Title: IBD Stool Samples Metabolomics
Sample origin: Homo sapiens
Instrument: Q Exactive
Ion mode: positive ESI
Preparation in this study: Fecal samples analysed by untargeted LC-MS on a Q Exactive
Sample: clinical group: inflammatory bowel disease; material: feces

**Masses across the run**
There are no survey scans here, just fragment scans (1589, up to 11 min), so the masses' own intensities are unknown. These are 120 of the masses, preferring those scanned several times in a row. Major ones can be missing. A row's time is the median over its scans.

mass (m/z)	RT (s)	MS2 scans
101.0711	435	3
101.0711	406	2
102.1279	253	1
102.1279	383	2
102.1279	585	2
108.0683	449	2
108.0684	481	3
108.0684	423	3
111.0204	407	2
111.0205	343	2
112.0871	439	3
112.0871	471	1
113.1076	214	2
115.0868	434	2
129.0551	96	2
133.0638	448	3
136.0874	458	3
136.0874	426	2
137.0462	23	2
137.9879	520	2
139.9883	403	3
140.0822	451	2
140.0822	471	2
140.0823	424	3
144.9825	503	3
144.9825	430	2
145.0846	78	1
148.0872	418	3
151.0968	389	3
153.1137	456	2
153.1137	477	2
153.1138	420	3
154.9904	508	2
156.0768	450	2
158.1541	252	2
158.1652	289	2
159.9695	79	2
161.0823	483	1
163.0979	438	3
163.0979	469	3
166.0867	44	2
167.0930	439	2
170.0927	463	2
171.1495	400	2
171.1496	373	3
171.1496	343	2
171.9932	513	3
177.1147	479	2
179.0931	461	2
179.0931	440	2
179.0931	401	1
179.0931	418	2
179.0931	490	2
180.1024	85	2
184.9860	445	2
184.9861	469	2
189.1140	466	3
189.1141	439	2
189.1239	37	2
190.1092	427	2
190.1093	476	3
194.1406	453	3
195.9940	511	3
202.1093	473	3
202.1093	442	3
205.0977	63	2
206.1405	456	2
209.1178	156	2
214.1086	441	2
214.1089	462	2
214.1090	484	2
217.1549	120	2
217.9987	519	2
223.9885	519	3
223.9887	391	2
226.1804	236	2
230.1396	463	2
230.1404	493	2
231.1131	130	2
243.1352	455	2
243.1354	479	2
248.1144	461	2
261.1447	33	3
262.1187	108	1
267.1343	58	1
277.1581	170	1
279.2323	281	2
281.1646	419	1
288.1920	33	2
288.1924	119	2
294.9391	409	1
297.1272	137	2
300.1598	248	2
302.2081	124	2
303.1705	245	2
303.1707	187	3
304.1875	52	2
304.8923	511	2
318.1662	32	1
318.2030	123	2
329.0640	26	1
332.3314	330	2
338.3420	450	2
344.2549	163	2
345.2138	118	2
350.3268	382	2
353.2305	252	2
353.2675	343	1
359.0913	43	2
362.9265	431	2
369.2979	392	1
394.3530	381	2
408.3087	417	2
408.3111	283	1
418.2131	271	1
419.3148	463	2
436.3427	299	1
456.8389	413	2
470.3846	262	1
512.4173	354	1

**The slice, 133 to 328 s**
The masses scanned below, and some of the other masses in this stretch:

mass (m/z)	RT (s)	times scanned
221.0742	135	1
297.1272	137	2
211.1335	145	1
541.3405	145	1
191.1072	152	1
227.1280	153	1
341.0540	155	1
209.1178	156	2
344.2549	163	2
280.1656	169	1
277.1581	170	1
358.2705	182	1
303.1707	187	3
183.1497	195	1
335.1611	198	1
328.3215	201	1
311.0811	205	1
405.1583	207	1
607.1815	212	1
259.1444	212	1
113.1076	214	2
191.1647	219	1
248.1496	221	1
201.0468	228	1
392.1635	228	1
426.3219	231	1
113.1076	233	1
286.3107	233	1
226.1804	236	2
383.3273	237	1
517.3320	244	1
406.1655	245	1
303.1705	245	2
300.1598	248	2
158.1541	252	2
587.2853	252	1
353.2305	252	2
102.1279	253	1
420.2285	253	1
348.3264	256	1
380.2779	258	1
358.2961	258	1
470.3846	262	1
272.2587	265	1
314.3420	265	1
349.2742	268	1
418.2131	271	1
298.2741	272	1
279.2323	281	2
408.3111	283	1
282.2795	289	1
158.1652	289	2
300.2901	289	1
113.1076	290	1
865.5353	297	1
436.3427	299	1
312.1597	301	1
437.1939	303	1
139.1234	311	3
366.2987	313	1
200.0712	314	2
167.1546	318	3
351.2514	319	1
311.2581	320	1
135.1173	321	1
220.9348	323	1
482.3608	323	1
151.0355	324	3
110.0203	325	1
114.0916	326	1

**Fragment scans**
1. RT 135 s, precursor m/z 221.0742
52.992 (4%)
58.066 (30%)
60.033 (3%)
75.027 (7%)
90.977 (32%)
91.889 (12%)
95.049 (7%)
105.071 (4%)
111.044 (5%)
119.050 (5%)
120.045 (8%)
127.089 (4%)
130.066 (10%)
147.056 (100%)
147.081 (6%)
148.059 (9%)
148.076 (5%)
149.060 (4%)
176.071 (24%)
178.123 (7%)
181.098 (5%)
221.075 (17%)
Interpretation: Small ions: 130.066 C9H8N+, 95.049 C6H7O+.

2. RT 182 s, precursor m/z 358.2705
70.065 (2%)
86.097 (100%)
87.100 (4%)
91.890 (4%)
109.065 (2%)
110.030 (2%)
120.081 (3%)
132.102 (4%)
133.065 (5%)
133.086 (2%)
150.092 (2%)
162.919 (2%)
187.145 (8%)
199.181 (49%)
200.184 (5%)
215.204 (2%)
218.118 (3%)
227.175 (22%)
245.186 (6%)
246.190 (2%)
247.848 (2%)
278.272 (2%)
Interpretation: Likely formula C18H35N3O4 ([M+H]+, ion C18H36N3O4+). Confidence 0.97.
Ranked candidates for C18H35N3O4 [M+H]+: Leu-leu-leu, CC(C)CC(N)C(=O)NC(CC(C)C)C(=O)NC(CC(C)C)C(=O)O, p=0.15; Ile-Ile-Ile, CCC(C)C(N)C(=O)NC(C(=O)NC(C(=O)O)C(C)CC)C(C)CC, p=0.04; something else, p=0.81
Annotated peaks: 245.186: C12H25N2O3+; 227.175: C12H23N2O2+; 199.181: C11H23N2O+; 187.145: C9H19N2O2+; 133.065: C9H9O+; 132.102: C6H14NO2+; 86.097: C5H12N+

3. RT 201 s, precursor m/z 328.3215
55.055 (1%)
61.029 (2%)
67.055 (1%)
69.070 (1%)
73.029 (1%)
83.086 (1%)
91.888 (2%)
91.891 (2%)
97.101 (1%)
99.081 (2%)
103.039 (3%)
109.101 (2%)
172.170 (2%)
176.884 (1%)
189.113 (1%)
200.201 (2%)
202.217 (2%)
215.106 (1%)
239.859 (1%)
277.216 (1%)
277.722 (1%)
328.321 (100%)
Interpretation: Tentative composition C20H42NO2+. Confidence 0.65.
Annotated peaks: 328.321: precursor; 202.217: C12H28NO+; 200.201: C12H26NO+; 172.170: C10H22NO+; 109.101: C8H13+; 99.081: C6H11O+; 97.101: C7H13+; 83.086: C6H11+; 73.029: C3H5O2+; 69.070: C5H9+; 67.055: C5H7+; 61.029: C2H5O2+; 55.055: C4H7+

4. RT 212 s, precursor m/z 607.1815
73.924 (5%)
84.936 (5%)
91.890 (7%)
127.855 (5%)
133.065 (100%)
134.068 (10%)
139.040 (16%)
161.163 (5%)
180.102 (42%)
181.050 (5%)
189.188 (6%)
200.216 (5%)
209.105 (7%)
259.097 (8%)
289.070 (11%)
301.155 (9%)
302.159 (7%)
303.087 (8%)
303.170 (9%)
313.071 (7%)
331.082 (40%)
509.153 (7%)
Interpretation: Likely formula C32H30O12 ([M+H]+, ion C32H31O12+). Confidence 0.74.
Annotated peaks: 331.082: C17H15O7+; 313.071: C17H13O6+; 303.087: C16H15O6+; 259.097: C15H15O4+; 181.050: C9H9O4+; 139.040: C7H7O3+; 133.065: C9H9O+

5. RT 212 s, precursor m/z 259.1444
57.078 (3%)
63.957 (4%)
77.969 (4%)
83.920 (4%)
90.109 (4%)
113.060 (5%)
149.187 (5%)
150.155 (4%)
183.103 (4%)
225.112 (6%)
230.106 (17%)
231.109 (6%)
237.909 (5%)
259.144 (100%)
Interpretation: Ion formula C15H19N2O2+; adduct and structure open. This scan alone may not settle the call.

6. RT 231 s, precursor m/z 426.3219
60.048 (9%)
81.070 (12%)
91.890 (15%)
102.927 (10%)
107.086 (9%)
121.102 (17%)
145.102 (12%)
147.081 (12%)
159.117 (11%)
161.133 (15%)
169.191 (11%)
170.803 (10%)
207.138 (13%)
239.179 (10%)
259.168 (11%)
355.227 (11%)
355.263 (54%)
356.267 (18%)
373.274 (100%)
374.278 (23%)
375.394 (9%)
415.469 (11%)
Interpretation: Likely formula C24H40O5 ([M+NH4]+, ion C24H44NO5+). Confidence 0.95. Class: Steroids and steroid derivatives.
Ranked candidates for C24H40O5 [M+NH4]+: Muricholic acid, CC(CCC(=O)O)C1CCC2C3C(O)C(O)C4CC(O)CCC4(C)C3CCC12C, p=0.26; 1beta,3alpha,7alpha-Trihydroxy-5beta-cholan-24-oic Acid, CC(CCC(=O)O)C1CCC2C3C(O)CC4CC(O)CC(O)C4(C)C3CCC12C, p=0.06; 1,3,12-Trihydroxycholan-24-oic acid, CC(CCC(=O)O)C1CCC2C3CCC4CC(O)CC(O)C4(C)C3CC(O)C12C, p=0.06; cholic acid, CC(CCC(=O)O)C1CCC2C3C(O)CC4CC(O)CCC4(C)C3CC(O)C12C, p=0.05; avicholic acid, CC(CCC(=O)O)C1C(O)CC2C3C(O)CC4CC(O)CCC4(C)C3CCC21C, p=0.04; something else, p=0.53
Annotated peaks: 373.274: C24H37O3+; 355.263: C24H35O2+; 207.138: C13H19O2+; 161.133: C12H17+; 159.117: C12H15+; 147.081: C10H11O+; 145.102: C11H13+; 121.102: C9H13+; 107.086: C8H11+; 81.070: C6H9+

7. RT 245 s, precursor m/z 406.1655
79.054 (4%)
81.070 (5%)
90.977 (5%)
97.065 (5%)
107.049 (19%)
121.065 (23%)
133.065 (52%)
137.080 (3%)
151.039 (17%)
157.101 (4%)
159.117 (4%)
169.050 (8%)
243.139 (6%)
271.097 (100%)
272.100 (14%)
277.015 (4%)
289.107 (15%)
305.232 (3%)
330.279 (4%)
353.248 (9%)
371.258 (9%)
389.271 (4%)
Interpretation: Tentative composition C24H24NO5+. Confidence 0.59.
Annotated peaks: 289.107: C16H17O5+; 271.097: C16H15O4+; 243.139: C16H19O2+; 169.050: C8H9O4+; 159.117: C12H15+; 151.039: C8H7O3+; 133.065: C9H9O+; 121.065: C8H9O+; 107.049: C7H7O+; 97.065: C6H9O+; 81.070: C6H9+

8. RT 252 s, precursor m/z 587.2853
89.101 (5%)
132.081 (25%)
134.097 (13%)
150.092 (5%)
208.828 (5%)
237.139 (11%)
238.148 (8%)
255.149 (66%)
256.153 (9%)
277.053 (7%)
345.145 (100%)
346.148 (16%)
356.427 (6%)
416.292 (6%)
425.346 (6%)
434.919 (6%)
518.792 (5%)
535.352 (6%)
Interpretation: Likely formula C33H38N4O6 ([M+H]+, ion C33H39N4O6+). Confidence 0.84. Class: Tetrapyrroles and derivatives.
Annotated peaks: 345.145: C18H21N2O5+; 255.149: C16H19N2O+; 237.139: C16H17N2+; 150.092: C9H12NO+; 134.097: C9H12N+; 132.081: C9H10N+

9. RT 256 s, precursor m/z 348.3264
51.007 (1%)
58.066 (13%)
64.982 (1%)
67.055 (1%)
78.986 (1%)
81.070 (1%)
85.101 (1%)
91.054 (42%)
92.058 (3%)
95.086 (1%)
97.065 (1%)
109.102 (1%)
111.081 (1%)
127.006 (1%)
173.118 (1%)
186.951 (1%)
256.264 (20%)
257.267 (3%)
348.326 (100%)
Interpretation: Ion formula C23H42NO+; adduct and structure open. Confidence 1.00. Class: Benzene and substituted derivatives.
Annotated peaks: 348.326: precursor; 256.264: C16H34NO+; 91.054: C7H7+; 58.066: C3H8N+

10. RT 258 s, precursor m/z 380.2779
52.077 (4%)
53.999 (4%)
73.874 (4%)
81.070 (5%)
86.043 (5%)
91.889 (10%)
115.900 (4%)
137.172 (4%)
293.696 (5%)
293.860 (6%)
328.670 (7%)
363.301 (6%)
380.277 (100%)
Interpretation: Ion formula C20H39NNaO4+; adduct and structure open. This ion alone may not settle the call.

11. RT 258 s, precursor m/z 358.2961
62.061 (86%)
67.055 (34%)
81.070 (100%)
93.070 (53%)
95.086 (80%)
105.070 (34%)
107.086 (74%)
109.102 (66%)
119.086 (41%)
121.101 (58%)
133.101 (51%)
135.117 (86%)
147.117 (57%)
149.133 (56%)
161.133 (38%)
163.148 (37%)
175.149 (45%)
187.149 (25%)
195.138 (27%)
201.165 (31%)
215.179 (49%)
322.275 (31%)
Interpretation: Mass differences fit 2 H2O to 322.275. Tentative formulas, best first: C20H40NO4+ 0.78. Under C20H40NO4+: assigned ions: 322.275 C20H36NO2+, 195.138 C12H19O2+, 187.149 C14H19+, 175.149 C13H19+, 163.148 C12H19+, 161.133 C12H17+, 149.133 C11H17+, 147.117 C11H15+, 135.117 C10H15+, 133.101 C10H13+, 121.101 C9H13+, 119.086 C9H11+, 109.102 C8H13+, 107.086 C8H11+, 105.070 C8H9+, 95.086 C7H11+, 93.070 C7H9+, 81.070 C6H9+, 67.055 C5H7+.

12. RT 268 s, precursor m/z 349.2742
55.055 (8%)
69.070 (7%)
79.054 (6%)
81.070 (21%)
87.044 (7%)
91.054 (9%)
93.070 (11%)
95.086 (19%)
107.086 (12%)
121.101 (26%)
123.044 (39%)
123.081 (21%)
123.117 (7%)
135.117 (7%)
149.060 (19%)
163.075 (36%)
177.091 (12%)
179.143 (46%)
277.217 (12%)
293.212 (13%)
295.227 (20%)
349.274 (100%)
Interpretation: Tentative composition C22H37O3+. Confidence 0.81.
Annotated peaks: 349.274: precursor; 295.227: C18H31O3+; 293.212: C18H29O3+; 277.217: C18H29O2+; 179.143: C12H19O+; 177.091: C11H13O2+; 163.075: C10H11O2+; 149.060: C9H9O2+; 135.117: C10H15+; 123.117: C9H15+; 123.081: C8H11O+; 123.044: C7H7O2+; 121.101: C9H13+; 107.086: C8H11+; 95.086: C7H11+; 93.070: C7H9+; 91.054: C7H7+; 87.044: C4H7O2+; 81.070: C6H9+; 79.054: C6H7+; 69.070: C5H9+; 55.055: C4H7+

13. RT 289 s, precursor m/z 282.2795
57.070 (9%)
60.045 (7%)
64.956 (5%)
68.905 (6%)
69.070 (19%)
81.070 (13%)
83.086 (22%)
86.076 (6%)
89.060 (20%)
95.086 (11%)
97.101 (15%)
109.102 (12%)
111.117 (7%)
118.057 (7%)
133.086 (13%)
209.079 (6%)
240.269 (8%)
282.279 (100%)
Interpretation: Ion formula C18H36NO+; adduct and structure open. Confidence 1.00.
Annotated peaks: 282.279: precursor; 240.269: C16H34N+; 111.117: C8H15+; 109.102: C8H13+; 97.101: C7H13+; 95.086: C7H11+; 83.086: C6H11+; 81.070: C6H9+; 69.070: C5H9+; 60.045: C2H6NO+; 57.070: C4H9+

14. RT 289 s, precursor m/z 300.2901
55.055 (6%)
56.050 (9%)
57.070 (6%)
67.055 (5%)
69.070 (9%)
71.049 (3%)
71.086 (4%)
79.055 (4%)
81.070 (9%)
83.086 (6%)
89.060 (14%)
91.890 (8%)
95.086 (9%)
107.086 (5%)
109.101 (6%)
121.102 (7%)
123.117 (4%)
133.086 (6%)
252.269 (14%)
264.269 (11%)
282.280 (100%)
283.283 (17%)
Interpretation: Likely formula C18H37NO2 ([M+H]+, ion C18H38NO2+). Confidence 0.99.
Ranked candidates for C18H37NO2 [M+H]+: 6-dodecyl-2-(hydroxymethyl)piperidin-3-ol, CCCCCCCCCCCCC1CCC(O)C(CO)N1, p=0.07; 5-dodecyl-2-(hydroxymethyl)piperidin-3-ol, CCCCCCCCCCCCC1CNC(CO)C(O)C1, p=0.06; 1-[(2S,3R)-3-(hydroxymethyl)aziridin-2-yl]pentadecan-1-ol, CCCCCCCCCCCCCCC(O)C1NC1CO, p=0.04; something else, p=0.83
Annotated peaks: 282.280: C18H36NO+; 264.269: C18H34N+; 252.269: C17H34N+; 121.102: C9H13+; 109.101: C8H13+; 107.086: C8H11+; 95.086: C7H11+; 83.086: C6H11+; 81.070: C6H9+; 79.055: C6H7+; 71.086: C5H11+; 69.070: C5H9+; 67.055: C5H7+; 57.070: C4H9+; 56.050: C3H6N+; 55.055: C4H7+

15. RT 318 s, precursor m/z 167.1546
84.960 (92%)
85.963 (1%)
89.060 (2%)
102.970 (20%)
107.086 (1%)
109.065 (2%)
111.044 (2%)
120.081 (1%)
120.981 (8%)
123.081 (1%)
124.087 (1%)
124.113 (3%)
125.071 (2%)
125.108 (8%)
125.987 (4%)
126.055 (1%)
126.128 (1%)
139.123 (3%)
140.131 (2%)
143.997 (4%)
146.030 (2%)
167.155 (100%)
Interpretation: Tentative composition C10H19N2+. The call may need more than this one scan. Much of the strong signal is not assigned to this ion.

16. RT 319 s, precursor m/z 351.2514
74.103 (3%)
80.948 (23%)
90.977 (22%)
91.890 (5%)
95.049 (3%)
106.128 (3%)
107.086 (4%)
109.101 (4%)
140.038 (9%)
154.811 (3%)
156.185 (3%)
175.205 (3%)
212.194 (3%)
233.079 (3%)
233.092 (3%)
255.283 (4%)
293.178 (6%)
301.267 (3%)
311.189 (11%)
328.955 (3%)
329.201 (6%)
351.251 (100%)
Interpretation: Tentative composition C19H36NaO4+. This scan alone may not settle the call.

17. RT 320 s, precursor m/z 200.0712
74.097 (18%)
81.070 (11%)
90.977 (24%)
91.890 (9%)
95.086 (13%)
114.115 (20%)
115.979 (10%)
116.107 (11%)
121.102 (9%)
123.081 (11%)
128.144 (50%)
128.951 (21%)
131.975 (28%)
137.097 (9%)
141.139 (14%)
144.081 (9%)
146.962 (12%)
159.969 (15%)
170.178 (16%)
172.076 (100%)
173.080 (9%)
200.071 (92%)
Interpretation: Tentative composition C12H10NO2+. The call may need more than this one scan. Much of the strong signal is not assigned to this ion.

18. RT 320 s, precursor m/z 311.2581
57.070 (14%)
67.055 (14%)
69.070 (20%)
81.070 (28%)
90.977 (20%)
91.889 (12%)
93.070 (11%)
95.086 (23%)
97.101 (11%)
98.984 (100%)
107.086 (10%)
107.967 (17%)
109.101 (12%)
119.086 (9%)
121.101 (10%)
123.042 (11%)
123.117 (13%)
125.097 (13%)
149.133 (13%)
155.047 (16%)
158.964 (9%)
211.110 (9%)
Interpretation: Tentative composition C19H35O3+. Confidence 0.89.
Annotated peaks: 149.133: C11H17+; 125.097: C8H13O+; 123.117: C9H15+; 121.101: C9H13+; 119.086: C9H11+; 109.101: C8H13+; 107.086: C8H11+; 97.101: C7H13+; 95.086: C7H11+; 93.070: C7H9+; 81.070: C6H9+; 69.070: C5H9+; 67.055: C5H7+; 57.070: C4H9+

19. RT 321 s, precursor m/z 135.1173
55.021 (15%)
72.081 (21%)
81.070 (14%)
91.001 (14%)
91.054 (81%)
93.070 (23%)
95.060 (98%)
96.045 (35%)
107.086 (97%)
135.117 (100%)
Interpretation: Tentatively Carveol, C=C(C)C1CC=C(C)C(O)C1 (C10H16O, [M+H-H2O]+). Confidence 0.53.
Ranked candidates for C10H16O [M+H-H2O]+: Carveol, C=C(C)C1CC=C(C)C(O)C1, p=0.53; Perillyl alcohol, C=C(C)C1CC=C(CO)CC1, p=0.05; something else, p=0.42
Annotated peaks: 135.117: precursor; 107.086: C8H11+; 93.070: C7H9+; 91.054: C7H7+; 81.070: C6H9+

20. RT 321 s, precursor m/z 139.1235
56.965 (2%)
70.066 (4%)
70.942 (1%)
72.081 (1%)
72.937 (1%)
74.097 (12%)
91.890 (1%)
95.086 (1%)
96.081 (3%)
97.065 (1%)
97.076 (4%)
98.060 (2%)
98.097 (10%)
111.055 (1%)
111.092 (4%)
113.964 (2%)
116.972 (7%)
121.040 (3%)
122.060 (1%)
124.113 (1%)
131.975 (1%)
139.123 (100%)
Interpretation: Tentative composition C8H15N2+. The call may need more than this one scan. Confidence 0.73.
Annotated peaks: 139.123: precursor; 111.092: C6H11N2+; 98.097: C6H12N+; 97.076: C5H9N2+; 96.081: C6H10N+; 95.086: C7H11+; 74.097: C4H12N+; 72.081: C4H10N+; 70.066: C4H8N+

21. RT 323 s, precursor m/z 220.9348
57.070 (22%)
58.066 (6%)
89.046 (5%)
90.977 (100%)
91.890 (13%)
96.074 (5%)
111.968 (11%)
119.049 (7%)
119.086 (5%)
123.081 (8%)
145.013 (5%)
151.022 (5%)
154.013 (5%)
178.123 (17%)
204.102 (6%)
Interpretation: Likely inorganic or metal-containing ion. This scan alone may not settle the call. Confidence 0.78.

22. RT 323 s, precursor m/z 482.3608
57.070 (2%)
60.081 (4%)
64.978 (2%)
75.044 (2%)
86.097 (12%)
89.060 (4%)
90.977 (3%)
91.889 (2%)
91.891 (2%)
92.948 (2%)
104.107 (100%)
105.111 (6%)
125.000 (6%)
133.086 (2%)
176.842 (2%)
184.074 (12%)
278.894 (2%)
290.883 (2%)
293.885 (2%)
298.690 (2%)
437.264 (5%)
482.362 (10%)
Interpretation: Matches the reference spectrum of LPC O-16:0: C24H52NO6P, ion [M+H]+. Branching and the place of the chain on the backbone are not determined. Class: ether lysophosphatidylcholine.
Annotated peaks: 482.362: precursor; 184.074: C5H15NO4P+; 125.000: C2H6O4P+; 104.107: C5H14NO+; 86.097: C5H12N+; 75.044: C3H7O2+; 60.081: C3H10N+; 57.070: C4H9+

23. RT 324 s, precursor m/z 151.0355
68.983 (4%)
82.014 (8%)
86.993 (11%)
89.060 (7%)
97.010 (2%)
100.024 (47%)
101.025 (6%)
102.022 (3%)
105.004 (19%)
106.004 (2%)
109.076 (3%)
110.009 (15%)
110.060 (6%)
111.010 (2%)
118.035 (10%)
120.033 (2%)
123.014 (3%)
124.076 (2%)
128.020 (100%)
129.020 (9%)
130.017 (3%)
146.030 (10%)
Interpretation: Probably not a sample metabolite as such: magnesium adduct ion, MgC5H7N2O2+. Confidence 0.79.

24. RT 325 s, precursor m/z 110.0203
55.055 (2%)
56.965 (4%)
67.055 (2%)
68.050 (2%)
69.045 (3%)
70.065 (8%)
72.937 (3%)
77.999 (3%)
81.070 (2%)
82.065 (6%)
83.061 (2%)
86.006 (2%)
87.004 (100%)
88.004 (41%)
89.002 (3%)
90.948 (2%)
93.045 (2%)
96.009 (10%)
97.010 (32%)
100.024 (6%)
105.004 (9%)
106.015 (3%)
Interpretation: Likely inorganic or metal-containing ion. Confidence 0.91.

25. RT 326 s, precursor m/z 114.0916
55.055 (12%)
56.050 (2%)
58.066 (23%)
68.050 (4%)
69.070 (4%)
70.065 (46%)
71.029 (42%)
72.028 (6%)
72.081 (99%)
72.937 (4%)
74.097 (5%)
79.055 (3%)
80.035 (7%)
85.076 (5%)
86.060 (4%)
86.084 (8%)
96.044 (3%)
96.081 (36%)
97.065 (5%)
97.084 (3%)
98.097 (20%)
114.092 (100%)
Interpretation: Likely formula C6H11NO ([M+H]+, ion C6H12NO+). Confidence 0.88.
Ranked candidates for C6H11NO [M+H]+: 3-iminohexan-2-one, CCCC(=N)C(C)=O, p=0.08; 2-Acetylpyrrolidine, CC(=O)C1CCCN1, p=0.05; 5-iminohexan-2-one, CC(=N)CCC(C)=O, p=0.03; something else, p=0.84
Annotated peaks: 114.092: precursor; 97.065: C6H9O+; 96.081: C6H10N+; 86.060: C4H8NO+; 72.081: C4H10N+; 70.065: C4H8N+; 69.070: C5H9+; 68.050: C4H6N+; 58.066: C3H8N+; 55.055: C4H7+

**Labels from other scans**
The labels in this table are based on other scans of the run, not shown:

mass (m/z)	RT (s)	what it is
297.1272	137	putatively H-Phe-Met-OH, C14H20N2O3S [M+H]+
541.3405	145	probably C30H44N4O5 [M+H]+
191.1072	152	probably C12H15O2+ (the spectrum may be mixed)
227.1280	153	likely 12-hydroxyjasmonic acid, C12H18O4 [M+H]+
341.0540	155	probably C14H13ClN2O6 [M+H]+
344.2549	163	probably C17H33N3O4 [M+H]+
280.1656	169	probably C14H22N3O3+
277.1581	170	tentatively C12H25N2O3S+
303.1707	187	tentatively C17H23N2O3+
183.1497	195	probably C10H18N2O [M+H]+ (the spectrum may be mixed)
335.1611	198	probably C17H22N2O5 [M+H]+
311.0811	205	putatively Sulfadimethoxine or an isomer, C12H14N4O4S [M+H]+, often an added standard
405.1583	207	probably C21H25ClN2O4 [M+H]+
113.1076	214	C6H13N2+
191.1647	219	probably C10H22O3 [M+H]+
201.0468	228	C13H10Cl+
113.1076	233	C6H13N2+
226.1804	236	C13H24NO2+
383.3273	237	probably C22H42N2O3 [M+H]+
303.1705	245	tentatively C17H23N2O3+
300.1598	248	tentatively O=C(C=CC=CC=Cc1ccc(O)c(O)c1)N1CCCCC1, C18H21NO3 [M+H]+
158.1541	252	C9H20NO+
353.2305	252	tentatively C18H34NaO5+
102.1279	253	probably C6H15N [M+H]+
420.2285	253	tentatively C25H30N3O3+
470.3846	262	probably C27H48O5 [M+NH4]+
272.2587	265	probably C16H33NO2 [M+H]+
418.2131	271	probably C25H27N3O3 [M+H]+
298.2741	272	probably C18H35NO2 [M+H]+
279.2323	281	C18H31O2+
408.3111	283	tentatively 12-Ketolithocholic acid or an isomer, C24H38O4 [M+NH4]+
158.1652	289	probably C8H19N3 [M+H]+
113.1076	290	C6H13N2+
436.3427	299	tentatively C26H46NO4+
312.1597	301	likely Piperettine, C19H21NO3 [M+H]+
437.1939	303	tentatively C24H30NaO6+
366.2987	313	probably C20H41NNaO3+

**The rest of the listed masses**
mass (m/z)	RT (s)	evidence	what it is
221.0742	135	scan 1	unlabelled
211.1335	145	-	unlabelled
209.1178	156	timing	probably [M+H-H2O]+ of the molecule that gives 227.1280 (likely 12-hydroxyjasmonic acid)
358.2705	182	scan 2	probably C18H35N3O4 [M+H]+
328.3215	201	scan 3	tentatively C20H42NO2+
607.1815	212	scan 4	probably C32H30O12 [M+H]+
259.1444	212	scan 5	probably C15H19N2O2+
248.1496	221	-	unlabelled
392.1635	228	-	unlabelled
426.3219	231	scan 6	probably C24H40O5 [M+NH4]+
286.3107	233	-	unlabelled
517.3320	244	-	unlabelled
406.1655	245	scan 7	tentatively C24H24NO5+
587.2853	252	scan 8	probably C33H38N4O6 [M+H]+
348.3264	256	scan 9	C23H42NO+
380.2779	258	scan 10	probably C20H39NNaO4+
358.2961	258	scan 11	unlabelled
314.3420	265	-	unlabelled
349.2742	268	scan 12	tentatively C22H37O3+
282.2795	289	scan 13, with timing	probably [M+H-H2O]+ of the molecule that gives 300.2901 (C18H37NO2)
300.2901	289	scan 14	probably C18H37NO2 [M+H]+
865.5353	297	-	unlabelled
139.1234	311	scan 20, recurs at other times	tentatively C8H15N2+ (perhaps background, or a peak's tail)
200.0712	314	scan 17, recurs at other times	tentatively C12H10NO2+ (the spectrum may be mixed) (perhaps background, or a peak's tail)
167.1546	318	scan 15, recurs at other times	tentatively C10H19N2+ (the spectrum may be mixed) (perhaps background, or a peak's tail)
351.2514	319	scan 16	tentatively C19H36NaO4+
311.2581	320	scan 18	tentatively C19H35O3+
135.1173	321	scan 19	tentatively Carveol, C10H16O [M+H-H2O]+
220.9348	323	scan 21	probably an inorganic or metal-containing ion
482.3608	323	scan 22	putatively LPC O-16:0, C24H52NO6P [M+H]+
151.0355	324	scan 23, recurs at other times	probably a magnesium adduct ion (perhaps background, or a peak's tail)
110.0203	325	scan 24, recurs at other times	probably an inorganic or metal-containing ion (perhaps background, or a peak's tail)
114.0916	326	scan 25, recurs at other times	probably C6H11NO [M+H]+ (perhaps background, or a peak's tail)

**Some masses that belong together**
- At 153 s, 2 masses probably come from one molecule, likely 12-hydroxyjasmonic acid (C12H18O4): 227.1280 [M+H]+ and 209.1178 [M+H-H2O]+.
- At 289 s, 2 masses probably come from one molecule, C18H37NO2: 300.2901 [M+H]+ and 282.2795 [M+H-H2O]+.